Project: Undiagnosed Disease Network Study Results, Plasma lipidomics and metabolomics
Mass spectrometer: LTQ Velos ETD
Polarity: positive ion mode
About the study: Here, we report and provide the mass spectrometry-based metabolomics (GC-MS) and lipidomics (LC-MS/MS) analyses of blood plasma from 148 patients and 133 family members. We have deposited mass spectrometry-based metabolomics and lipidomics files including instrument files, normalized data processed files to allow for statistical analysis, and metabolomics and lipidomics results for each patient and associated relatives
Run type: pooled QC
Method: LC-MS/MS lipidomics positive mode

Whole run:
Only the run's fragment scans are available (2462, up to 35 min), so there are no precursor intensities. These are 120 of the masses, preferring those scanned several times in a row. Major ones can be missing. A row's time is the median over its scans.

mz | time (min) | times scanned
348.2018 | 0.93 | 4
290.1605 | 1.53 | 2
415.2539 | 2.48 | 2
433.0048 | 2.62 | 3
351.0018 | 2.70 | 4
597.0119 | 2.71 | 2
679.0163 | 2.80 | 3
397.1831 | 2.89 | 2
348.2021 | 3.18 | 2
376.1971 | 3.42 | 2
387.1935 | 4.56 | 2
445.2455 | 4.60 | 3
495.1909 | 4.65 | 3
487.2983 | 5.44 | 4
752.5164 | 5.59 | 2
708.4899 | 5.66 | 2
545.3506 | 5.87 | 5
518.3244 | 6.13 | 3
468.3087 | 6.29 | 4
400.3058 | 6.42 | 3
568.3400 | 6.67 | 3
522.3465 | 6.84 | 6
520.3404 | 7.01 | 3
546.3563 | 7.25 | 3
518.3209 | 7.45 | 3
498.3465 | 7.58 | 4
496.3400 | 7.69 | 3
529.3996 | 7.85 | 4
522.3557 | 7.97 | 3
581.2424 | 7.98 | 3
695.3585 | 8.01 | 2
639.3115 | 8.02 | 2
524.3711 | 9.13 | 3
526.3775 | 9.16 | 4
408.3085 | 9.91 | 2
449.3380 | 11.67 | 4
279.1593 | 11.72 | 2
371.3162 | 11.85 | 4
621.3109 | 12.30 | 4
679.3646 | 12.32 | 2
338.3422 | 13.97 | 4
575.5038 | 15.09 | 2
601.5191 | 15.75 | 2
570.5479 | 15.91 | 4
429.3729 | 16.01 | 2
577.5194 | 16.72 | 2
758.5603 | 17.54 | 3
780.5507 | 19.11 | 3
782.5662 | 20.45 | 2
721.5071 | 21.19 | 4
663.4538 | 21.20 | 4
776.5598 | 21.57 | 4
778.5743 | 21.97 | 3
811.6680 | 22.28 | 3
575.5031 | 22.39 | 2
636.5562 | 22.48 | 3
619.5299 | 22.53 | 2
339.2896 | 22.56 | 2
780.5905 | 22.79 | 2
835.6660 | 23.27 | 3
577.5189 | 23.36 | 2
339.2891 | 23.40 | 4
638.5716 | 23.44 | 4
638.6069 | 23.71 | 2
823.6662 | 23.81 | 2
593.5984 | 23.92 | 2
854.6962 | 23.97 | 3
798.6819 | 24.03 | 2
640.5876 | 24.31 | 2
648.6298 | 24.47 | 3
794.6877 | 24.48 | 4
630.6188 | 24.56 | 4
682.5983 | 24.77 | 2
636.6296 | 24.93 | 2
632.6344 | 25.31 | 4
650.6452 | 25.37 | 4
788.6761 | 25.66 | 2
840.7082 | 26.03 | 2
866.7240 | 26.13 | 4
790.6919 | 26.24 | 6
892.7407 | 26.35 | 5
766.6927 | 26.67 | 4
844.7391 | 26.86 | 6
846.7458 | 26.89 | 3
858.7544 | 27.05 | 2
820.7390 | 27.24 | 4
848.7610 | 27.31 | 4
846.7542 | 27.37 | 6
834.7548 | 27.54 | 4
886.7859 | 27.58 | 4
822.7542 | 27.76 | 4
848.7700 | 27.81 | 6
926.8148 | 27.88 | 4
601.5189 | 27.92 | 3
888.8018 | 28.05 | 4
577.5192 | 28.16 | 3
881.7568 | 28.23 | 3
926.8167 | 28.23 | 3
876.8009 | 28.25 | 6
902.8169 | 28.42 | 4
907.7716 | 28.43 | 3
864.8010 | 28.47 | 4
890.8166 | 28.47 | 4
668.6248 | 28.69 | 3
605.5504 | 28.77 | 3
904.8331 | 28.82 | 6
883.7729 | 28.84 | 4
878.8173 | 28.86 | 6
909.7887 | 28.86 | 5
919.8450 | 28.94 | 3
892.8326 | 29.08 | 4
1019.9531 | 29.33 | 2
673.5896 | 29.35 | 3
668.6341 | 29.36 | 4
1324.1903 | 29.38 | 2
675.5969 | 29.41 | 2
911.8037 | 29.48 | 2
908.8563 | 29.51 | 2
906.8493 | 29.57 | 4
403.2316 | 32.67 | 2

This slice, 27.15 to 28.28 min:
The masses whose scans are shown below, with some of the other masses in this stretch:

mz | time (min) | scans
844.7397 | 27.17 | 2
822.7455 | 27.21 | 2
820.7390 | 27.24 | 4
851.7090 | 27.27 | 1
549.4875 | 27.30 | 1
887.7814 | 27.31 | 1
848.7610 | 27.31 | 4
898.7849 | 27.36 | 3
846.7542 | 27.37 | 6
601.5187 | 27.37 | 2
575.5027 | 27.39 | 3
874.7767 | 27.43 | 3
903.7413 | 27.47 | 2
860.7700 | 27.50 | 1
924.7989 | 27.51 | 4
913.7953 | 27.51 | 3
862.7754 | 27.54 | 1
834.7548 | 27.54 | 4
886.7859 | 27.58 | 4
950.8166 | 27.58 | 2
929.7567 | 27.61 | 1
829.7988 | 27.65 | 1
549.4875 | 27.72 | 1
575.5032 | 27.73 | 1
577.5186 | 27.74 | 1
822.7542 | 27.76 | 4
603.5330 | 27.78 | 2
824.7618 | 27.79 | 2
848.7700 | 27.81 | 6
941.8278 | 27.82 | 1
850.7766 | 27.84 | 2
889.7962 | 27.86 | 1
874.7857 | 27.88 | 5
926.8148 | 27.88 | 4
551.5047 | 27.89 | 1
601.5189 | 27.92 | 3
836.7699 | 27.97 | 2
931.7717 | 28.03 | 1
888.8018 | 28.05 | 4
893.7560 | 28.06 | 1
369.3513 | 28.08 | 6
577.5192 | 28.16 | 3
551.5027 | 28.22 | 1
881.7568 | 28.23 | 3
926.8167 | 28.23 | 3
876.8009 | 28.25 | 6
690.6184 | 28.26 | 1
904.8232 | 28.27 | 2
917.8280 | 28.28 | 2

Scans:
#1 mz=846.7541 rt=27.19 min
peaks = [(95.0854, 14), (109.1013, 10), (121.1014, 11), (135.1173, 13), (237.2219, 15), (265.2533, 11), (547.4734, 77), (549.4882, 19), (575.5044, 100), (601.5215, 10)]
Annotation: [M+NH4]+ of TG 50:3, C53H96O6 (rule-based lipid annotation).
Annotated peaks: m/z 601.5215 C39H69O4+ | m/z 575.5044 C37H67O4+ | m/z 549.4882 C35H65O4+ | m/z 547.4734 C35H63O4+ | m/z 265.2533 C18H33O+ | m/z 237.2219 C16H29O+ | m/z 135.1173 C10H15+ | m/z 121.1014 C9H13+ | m/z 109.1013 C8H13+ | m/z 95.0854 C7H11+

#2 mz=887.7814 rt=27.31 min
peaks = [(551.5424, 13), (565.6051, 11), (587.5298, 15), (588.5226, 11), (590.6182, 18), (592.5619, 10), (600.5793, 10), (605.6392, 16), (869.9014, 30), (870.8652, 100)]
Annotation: The ion is C55H103N2O6+. This ion alone may not settle the call.

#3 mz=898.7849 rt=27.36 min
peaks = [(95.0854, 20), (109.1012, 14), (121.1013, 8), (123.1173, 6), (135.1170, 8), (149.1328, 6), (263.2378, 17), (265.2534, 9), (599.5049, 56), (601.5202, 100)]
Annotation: Lipid: TG 54:5 (C57H100O6, [M+NH4]+).
Annotated peaks: m/z 601.5202 C39H69O4+ | m/z 599.5049 C39H67O4+ | m/z 265.2534 C18H33O+ | m/z 263.2378 C18H31O+ | m/z 149.1328 C11H17+ | m/z 135.1170 C10H15+ | m/z 123.1173 C9H15+ | m/z 121.1013 C9H13+ | m/z 109.1012 C8H13+ | m/z 95.0854 C7H11+

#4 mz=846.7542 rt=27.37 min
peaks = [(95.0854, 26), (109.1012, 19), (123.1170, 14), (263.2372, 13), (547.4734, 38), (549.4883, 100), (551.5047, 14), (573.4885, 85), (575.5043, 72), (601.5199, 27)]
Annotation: [M+NH4]+ of TG 50:3, C53H96O6 (rule-based lipid annotation). Only the total of carbons and double bonds is known.
Annotated peaks: m/z 601.5199 C39H69O4+ | m/z 575.5043 C37H67O4+ | m/z 573.4885 C37H65O4+ | m/z 551.5047 C35H67O4+ | m/z 549.4883 C35H65O4+ | m/z 547.4734 C35H63O4+ | m/z 263.2372 C18H31O+ | m/z 123.1170 C9H15+ | m/z 109.1012 C8H13+ | m/z 95.0854 C7H11+

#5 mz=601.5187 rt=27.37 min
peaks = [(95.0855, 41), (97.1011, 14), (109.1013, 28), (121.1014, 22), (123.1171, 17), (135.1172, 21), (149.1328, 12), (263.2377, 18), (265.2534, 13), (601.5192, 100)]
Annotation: Ion formula probably C39H69O4+.
Annotated peaks: m/z 601.5192 C39H69O4+ (precursor) | m/z 265.2534 C18H33O+ | m/z 263.2377 C18H31O+ | m/z 149.1328 C11H17+ | m/z 135.1172 C10H15+ | m/z 123.1171 C9H15+ | m/z 121.1014 C9H13+ | m/z 109.1013 C8H13+ | m/z 97.1011 C7H13+ | m/z 95.0855 C7H11+

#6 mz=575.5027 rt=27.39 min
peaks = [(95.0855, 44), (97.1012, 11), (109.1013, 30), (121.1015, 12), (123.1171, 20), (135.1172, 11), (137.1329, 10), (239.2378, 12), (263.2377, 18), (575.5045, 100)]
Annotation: Ion C37H67O4+, likely [M+H-H2O]+ of C37H68O5; structure open. Likely class: Glycerolipids.
Annotated peaks: m/z 575.5045 C37H67O4+ (precursor) | m/z 263.2377 C18H31O+ | m/z 239.2378 C16H31O+ | m/z 137.1329 C10H17+ | m/z 135.1172 C10H15+ | m/z 123.1171 C9H15+ | m/z 121.1015 C9H13+ | m/z 109.1013 C8H13+ | m/z 97.1012 C7H13+ | m/z 95.0855 C7H11+

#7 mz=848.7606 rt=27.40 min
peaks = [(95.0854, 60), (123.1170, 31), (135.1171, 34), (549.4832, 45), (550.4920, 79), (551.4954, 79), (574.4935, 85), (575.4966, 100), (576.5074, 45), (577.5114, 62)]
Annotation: The ion is C53H100NO6+. The selected precursor is its M+2 isotope peak.

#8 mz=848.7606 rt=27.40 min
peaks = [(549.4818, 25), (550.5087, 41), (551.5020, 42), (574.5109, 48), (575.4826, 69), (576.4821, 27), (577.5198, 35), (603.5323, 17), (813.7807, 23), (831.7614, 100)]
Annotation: The ion is C53H100NO6+. The selected precursor is its M+2 isotope peak.

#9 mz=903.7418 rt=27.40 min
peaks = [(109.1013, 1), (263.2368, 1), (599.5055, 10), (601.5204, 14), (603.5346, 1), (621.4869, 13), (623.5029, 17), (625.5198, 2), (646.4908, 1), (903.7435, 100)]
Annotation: Ion C57H100NaO6+, likely [M+Na]+ of C57H100O6; structure open. Likely class: Glycerolipids.
Annotated peaks: m/z 903.7435 C57H100NaO6+ (precursor) | m/z 601.5204 C39H69O4+ | m/z 599.5055 C39H67O4+ | m/z 263.2368 C18H31O+ | m/z 109.1013 C8H13+

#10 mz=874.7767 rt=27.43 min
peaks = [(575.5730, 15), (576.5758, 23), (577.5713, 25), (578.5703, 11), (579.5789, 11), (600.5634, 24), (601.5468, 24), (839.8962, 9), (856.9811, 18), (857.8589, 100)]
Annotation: Ion formula probably C55H102NO6+. The selected precursor is its M+2 isotope peak.

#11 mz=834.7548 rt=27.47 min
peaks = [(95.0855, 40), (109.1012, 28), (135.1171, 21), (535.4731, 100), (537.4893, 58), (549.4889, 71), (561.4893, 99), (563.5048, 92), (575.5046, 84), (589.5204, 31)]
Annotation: Level 3: TG 49:2 | C52H96O6 | [M+NH4]+.
Annotated peaks: m/z 589.5204 C38H69O4+ | m/z 575.5046 C37H67O4+ | m/z 563.5048 C36H67O4+ | m/z 561.4893 C36H65O4+ | m/z 549.4889 C35H65O4+ | m/z 537.4893 C34H65O4+ | m/z 535.4731 C34H63O4+ | m/z 135.1171 C10H15+ | m/z 109.1012 C8H13+ | m/z 95.0855 C7H11+

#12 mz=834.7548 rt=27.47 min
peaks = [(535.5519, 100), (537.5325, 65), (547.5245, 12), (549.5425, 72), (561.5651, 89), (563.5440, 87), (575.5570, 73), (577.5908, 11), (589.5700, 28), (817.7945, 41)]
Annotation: Ion formula probably C52H100NO6+.

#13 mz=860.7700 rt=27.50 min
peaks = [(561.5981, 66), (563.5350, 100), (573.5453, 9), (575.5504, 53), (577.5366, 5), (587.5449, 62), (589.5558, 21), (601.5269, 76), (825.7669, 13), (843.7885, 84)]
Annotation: The ion is C54H102NO6+.

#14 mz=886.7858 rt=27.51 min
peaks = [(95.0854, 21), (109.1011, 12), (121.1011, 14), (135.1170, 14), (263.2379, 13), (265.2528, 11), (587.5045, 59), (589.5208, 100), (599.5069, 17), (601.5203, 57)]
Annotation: Lipid: TG 53:4 (C56H100O6, [M+NH4]+).
Annotated peaks: m/z 601.5203 C39H69O4+ | m/z 599.5069 C39H67O4+ | m/z 589.5208 C38H69O4+ | m/z 587.5045 C38H67O4+ | m/z 265.2528 C18H33O+ | m/z 263.2379 C18H31O+ | m/z 135.1170 C10H15+ | m/z 121.1011 C9H13+ | m/z 109.1011 C8H13+ | m/z 95.0854 C7H11+

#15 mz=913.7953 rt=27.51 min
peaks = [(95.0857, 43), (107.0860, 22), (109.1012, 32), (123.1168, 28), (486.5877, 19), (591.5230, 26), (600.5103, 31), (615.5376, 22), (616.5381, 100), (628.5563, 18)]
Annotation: Ion formula probably C57H105N2O6+. This ion alone may not settle the call.
Annotated peaks: m/z 628.5563 C40H72N2O3+• | m/z 615.5376 C40H71O4+ | m/z 591.5230 C37H69NO4+• | m/z 123.1168 C9H15+ | m/z 109.1012 C8H13+ | m/z 107.0860 C8H11+ | m/z 95.0857 C7H11+

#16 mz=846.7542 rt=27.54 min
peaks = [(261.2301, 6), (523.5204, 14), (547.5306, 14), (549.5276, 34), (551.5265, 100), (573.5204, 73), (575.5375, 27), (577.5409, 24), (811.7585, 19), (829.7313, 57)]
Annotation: The ion is C53H100NO6+. This scan alone may not settle the call.

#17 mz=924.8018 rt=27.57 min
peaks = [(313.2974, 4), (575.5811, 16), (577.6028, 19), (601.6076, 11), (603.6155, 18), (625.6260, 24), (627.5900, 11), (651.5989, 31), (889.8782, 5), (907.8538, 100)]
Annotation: Ion formula probably C59H106NO6+.

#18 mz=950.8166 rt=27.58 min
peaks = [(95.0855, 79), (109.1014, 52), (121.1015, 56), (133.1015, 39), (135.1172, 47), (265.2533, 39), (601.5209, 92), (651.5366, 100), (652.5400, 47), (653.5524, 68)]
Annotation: Lipid: TG 58:7 (C61H104O6, [M+NH4]+).
Annotated peaks: m/z 653.5524 C43H73O4+ | m/z 651.5366 C43H71O4+ | m/z 601.5209 C39H69O4+ | m/z 265.2533 C18H33O+ | m/z 135.1172 C10H15+ | m/z 133.1015 C10H13+ | m/z 121.1015 C9H13+ | m/z 109.1014 C8H13+ | m/z 95.0855 C7H11+

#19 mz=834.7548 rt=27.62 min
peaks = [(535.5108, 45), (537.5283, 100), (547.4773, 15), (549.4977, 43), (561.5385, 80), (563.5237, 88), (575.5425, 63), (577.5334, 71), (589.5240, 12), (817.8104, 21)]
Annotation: Ion formula probably C52H100NO6+.

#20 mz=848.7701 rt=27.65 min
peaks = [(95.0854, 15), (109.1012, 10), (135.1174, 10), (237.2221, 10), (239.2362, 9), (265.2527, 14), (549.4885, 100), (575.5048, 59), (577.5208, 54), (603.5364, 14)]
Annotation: [M+NH4]+ of TG 50:2, C53H98O6 (rule-based lipid annotation).
Annotated peaks: m/z 603.5364 C39H71O4+ | m/z 577.5208 C37H69O4+ | m/z 575.5048 C37H67O4+ | m/z 549.4885 C35H65O4+ | m/z 265.2527 C18H33O+ | m/z 237.2221 C16H29O+ | m/z 135.1174 C10H15+ | m/z 109.1012 C8H13+ | m/z 95.0854 C7H11+

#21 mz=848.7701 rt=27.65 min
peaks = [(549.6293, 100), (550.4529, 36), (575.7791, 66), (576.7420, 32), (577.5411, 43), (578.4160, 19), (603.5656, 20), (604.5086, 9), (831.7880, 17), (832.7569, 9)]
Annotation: Ion formula probably C53H102NO6+.

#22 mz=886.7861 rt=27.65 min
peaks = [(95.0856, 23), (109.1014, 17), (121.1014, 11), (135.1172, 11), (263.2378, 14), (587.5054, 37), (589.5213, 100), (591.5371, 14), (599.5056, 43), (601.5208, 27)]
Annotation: [M+NH4]+ of TG 53:4, C56H100O6 (rule-based lipid annotation).
Annotated peaks: m/z 601.5208 C39H69O4+ | m/z 599.5056 C39H67O4+ | m/z 591.5371 C38H71O4+ | m/z 589.5213 C38H69O4+ | m/z 587.5054 C38H67O4+ | m/z 263.2378 C18H31O+ | m/z 135.1172 C10H15+ | m/z 121.1014 C9H13+ | m/z 109.1014 C8H13+ | m/z 95.0856 C7H11+

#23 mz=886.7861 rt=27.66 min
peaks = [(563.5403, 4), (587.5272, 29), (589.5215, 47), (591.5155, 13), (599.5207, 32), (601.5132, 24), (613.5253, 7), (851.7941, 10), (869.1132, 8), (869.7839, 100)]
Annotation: The ion is C56H104NO6+. Likely class: Glycerolipids.
Annotated peaks: m/z 869.7839 C56H103NO5+• | m/z 589.5215 C38H69O4+ | m/z 587.5272 C35H71O6+ | m/z 563.5403 C37H71O3+

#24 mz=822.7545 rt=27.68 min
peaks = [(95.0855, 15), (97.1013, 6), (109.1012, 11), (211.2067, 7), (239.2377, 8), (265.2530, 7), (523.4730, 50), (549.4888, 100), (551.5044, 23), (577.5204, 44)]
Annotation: Level 3: TG 48:1 | C51H96O6 | [M+NH4]+.
Annotated peaks: m/z 577.5204 C37H69O4+ | m/z 551.5044 C35H67O4+ | m/z 549.4888 C35H65O4+ | m/z 523.4730 C33H63O4+ | m/z 265.2530 C18H33O+ | m/z 239.2377 C16H31O+ | m/z 211.2067 C14H27O+ | m/z 109.1012 C8H13+ | m/z 97.1013 C7H13+ | m/z 95.0855 C7H11+

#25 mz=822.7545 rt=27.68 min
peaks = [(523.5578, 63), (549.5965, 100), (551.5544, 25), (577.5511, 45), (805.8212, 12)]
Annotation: Ion formula probably C51H100NO6+. This scan alone may not settle the call.

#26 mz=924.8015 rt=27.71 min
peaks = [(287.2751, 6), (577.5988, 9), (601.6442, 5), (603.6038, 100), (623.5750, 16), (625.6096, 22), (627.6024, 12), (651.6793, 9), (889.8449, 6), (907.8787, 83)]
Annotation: The ion is C59H106NO6+. This scan alone may not settle the call.

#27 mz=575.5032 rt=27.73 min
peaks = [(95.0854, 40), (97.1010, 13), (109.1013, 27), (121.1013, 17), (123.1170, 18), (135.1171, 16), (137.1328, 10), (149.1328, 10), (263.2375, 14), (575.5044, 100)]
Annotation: The ion is C37H67O4+.
Annotated peaks: m/z 575.5044 C37H67O4+ (precursor) | m/z 263.2375 C18H31O+ | m/z 149.1328 C11H17+ | m/z 137.1328 C10H17+ | m/z 135.1171 C10H15+ | m/z 123.1170 C9H15+ | m/z 121.1013 C9H13+ | m/z 109.1013 C8H13+ | m/z 97.1010 C7H13+ | m/z 95.0854 C7H11+

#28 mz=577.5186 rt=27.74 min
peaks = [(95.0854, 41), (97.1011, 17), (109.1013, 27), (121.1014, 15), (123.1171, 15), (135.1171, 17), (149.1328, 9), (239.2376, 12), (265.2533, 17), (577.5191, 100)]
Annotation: The ion is C37H69O4+.
Annotated peaks: m/z 577.5191 C37H69O4+ (precursor) | m/z 265.2533 C18H33O+ | m/z 239.2376 C16H31O+ | m/z 149.1328 C11H17+ | m/z 135.1171 C10H15+ | m/z 123.1171 C9H15+ | m/z 121.1014 C9H13+ | m/z 109.1013 C8H13+ | m/z 97.1011 C7H13+ | m/z 95.0854 C7H11+

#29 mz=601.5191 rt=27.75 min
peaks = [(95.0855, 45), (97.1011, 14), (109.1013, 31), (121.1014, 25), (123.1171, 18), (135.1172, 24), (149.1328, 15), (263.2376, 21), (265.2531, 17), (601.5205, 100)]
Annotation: Ion formula probably C39H69O4+.
Annotated peaks: m/z 601.5205 C39H69O4+ (precursor) | m/z 265.2531 C18H33O+ | m/z 263.2376 C18H31O+ | m/z 149.1328 C11H17+ | m/z 135.1172 C10H15+ | m/z 123.1171 C9H15+ | m/z 121.1014 C9H13+ | m/z 109.1013 C8H13+ | m/z 97.1011 C7H13+ | m/z 95.0855 C7H11+

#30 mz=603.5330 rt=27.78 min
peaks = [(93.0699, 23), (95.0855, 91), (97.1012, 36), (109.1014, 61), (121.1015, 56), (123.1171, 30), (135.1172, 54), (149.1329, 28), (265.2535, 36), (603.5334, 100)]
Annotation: The ion is C39H71O4+. Likely class: Glycerolipids.
Annotated peaks: m/z 603.5334 C39H71O4+ (precursor) | m/z 265.2535 C18H33O+ | m/z 149.1329 C11H17+ | m/z 135.1172 C10H15+ | m/z 123.1171 C9H15+ | m/z 121.1015 C9H13+ | m/z 109.1014 C8H13+ | m/z 97.1012 C7H13+ | m/z 95.0855 C7H11+ | m/z 93.0699 C7H9+

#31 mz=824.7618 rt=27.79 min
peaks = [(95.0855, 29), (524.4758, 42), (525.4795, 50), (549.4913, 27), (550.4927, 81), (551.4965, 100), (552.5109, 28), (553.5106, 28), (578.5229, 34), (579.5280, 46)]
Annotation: The ion is C51H100NO6+. The selected precursor is its M+2 isotope peak.

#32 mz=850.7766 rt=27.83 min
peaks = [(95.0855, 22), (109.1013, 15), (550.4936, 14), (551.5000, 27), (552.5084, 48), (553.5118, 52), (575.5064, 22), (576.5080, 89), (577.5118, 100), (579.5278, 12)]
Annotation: The ion is C53H102NO6+. The selected precursor is its M+2 isotope peak.

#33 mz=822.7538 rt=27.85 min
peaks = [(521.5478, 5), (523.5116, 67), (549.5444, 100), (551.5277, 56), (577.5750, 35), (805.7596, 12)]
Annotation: The ion is C51H100NO6+. This scan alone may not settle the call.

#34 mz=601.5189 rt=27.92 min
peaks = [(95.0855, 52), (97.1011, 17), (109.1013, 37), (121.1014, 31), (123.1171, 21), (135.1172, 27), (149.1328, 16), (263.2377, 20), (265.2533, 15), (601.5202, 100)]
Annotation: Ion formula probably C39H69O4+.
Annotated peaks: m/z 601.5202 C39H69O4+ (precursor) | m/z 265.2533 C18H33O+ | m/z 263.2377 C18H31O+ | m/z 149.1328 C11H17+ | m/z 135.1172 C10H15+ | m/z 123.1171 C9H15+ | m/z 121.1014 C9H13+ | m/z 109.1013 C8H13+ | m/z 97.1011 C7H13+ | m/z 95.0855 C7H11+

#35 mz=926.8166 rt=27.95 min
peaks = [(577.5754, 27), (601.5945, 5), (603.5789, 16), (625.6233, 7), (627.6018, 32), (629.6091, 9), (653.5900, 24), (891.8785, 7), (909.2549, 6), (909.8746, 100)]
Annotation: Ion formula probably C59H108NO6+. Much of the strong signal is not assigned to this ion.

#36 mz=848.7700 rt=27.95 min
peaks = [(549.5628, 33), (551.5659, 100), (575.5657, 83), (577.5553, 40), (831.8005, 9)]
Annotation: The ion is C53H102NO6+. Likely class: Glycerolipids. This scan alone may not settle the call.
Annotated peaks: m/z 577.5553 C38H73O3+ | m/z 549.5628 C37H73O2+

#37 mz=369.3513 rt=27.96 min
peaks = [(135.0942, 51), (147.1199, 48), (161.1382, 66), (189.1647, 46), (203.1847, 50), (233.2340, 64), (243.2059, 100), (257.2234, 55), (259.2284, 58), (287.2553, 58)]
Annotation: Ion formula probably C27H45+. This scan alone may not settle the call. Much of the strong signal is not assigned to this ion.

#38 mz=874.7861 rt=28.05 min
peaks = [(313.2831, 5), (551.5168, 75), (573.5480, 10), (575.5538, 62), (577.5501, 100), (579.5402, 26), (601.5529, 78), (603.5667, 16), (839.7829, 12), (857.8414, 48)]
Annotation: Ion formula probably C55H104NO6+. This scan alone may not settle the call.

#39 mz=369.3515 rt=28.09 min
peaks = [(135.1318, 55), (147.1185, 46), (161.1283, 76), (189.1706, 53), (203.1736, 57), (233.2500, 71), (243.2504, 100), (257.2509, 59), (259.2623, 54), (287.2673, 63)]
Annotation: Ion formula probably C27H45+. This scan alone may not settle the call. Much of the strong signal is not assigned to this ion.

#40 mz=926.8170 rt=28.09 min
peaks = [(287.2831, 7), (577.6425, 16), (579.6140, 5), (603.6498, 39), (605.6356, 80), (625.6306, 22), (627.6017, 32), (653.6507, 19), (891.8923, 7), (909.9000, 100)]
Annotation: Ion formula probably C59H108NO6+. This scan alone may not settle the call.

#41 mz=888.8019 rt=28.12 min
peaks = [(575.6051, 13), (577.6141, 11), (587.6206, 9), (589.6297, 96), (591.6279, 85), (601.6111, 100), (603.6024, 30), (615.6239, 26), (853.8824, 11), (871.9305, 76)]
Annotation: Ion formula probably C56H106NO6+.

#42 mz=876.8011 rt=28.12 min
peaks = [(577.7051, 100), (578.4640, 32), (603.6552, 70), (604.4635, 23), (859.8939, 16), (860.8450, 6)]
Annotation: Ion formula probably C55H106NO6+. This scan alone may not settle the call.

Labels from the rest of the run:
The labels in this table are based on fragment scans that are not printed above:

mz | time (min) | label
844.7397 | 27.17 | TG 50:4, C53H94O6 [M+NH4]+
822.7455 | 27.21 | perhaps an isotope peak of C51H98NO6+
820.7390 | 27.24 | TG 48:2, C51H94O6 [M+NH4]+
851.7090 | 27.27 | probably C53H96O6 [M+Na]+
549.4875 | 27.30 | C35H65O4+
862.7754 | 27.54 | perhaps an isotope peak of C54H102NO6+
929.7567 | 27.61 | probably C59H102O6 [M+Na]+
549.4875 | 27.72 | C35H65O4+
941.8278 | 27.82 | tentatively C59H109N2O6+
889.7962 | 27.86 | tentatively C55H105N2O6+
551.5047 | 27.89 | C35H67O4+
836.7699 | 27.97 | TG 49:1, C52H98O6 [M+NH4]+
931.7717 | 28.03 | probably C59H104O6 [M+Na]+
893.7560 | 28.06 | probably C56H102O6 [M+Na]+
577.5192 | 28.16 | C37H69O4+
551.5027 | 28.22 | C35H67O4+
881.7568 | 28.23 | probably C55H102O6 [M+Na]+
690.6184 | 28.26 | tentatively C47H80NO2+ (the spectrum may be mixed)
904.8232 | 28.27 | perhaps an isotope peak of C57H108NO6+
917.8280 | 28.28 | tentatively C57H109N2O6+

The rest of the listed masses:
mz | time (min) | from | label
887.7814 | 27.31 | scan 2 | probably C55H103N2O6+
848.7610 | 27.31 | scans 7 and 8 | perhaps an isotope peak of C53H100NO6+
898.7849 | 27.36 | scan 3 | TG 54:5, C57H100O6 [M+NH4]+
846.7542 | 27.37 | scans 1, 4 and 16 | TG 50:3, C53H96O6 [M+NH4]+
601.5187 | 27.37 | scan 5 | tentatively C39H69O4+
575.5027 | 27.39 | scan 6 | probably C37H68O5 [M+H-H2O]+
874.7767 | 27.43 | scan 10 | perhaps an isotope peak of C55H102NO6+
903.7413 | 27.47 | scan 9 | probably C57H100O6 [M+Na]+
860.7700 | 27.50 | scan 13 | probably C54H102NO6+
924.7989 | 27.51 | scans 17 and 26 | tentatively C59H106NO6+
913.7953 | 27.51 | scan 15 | tentatively C57H105N2O6+
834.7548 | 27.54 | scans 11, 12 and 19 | TG 49:2, C52H96O6 [M+NH4]+
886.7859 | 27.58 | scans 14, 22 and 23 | TG 53:4, C56H100O6 [M+NH4]+
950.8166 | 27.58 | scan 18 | TG 58:7, C61H104O6 [M+NH4]+
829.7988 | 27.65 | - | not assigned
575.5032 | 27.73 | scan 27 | C37H67O4+
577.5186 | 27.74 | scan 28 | C37H69O4+
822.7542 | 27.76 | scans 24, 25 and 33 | TG 48:1, C51H96O6 [M+NH4]+
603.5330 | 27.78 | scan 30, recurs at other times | C39H71O4+ (perhaps background, or a peak's tail)
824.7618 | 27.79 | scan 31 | perhaps an isotope peak of C51H100NO6+
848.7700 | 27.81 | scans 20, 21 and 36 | TG 50:2, C53H98O6 [M+NH4]+
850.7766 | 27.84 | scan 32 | perhaps an isotope peak of C53H102NO6+
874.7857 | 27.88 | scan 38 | tentatively C55H104NO6+
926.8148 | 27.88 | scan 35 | tentatively C59H108NO6+ (the spectrum may be mixed)
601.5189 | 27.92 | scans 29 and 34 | tentatively C39H69O4+
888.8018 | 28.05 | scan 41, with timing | probably [M+NH4]+ of the molecule that gives 893.7560 (C56H102O6)
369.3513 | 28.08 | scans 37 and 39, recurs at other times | tentatively C27H45+ (the spectrum may be mixed) (perhaps background, or a peak's tail)
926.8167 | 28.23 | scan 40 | tentatively C59H108NO6+
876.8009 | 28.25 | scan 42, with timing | probably [M+NH4]+ of the molecule that gives 881.7568 (C55H102O6)

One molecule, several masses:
- At 28.06 min, 2 masses probably come from one molecule, C56H102O6: 893.7560 [M+Na]+ and 888.8018 [M+NH4]+.
- At 28.23 min, 2 masses probably come from one molecule, C55H102O6: 881.7568 [M+Na]+ and 876.8009 [M+NH4]+.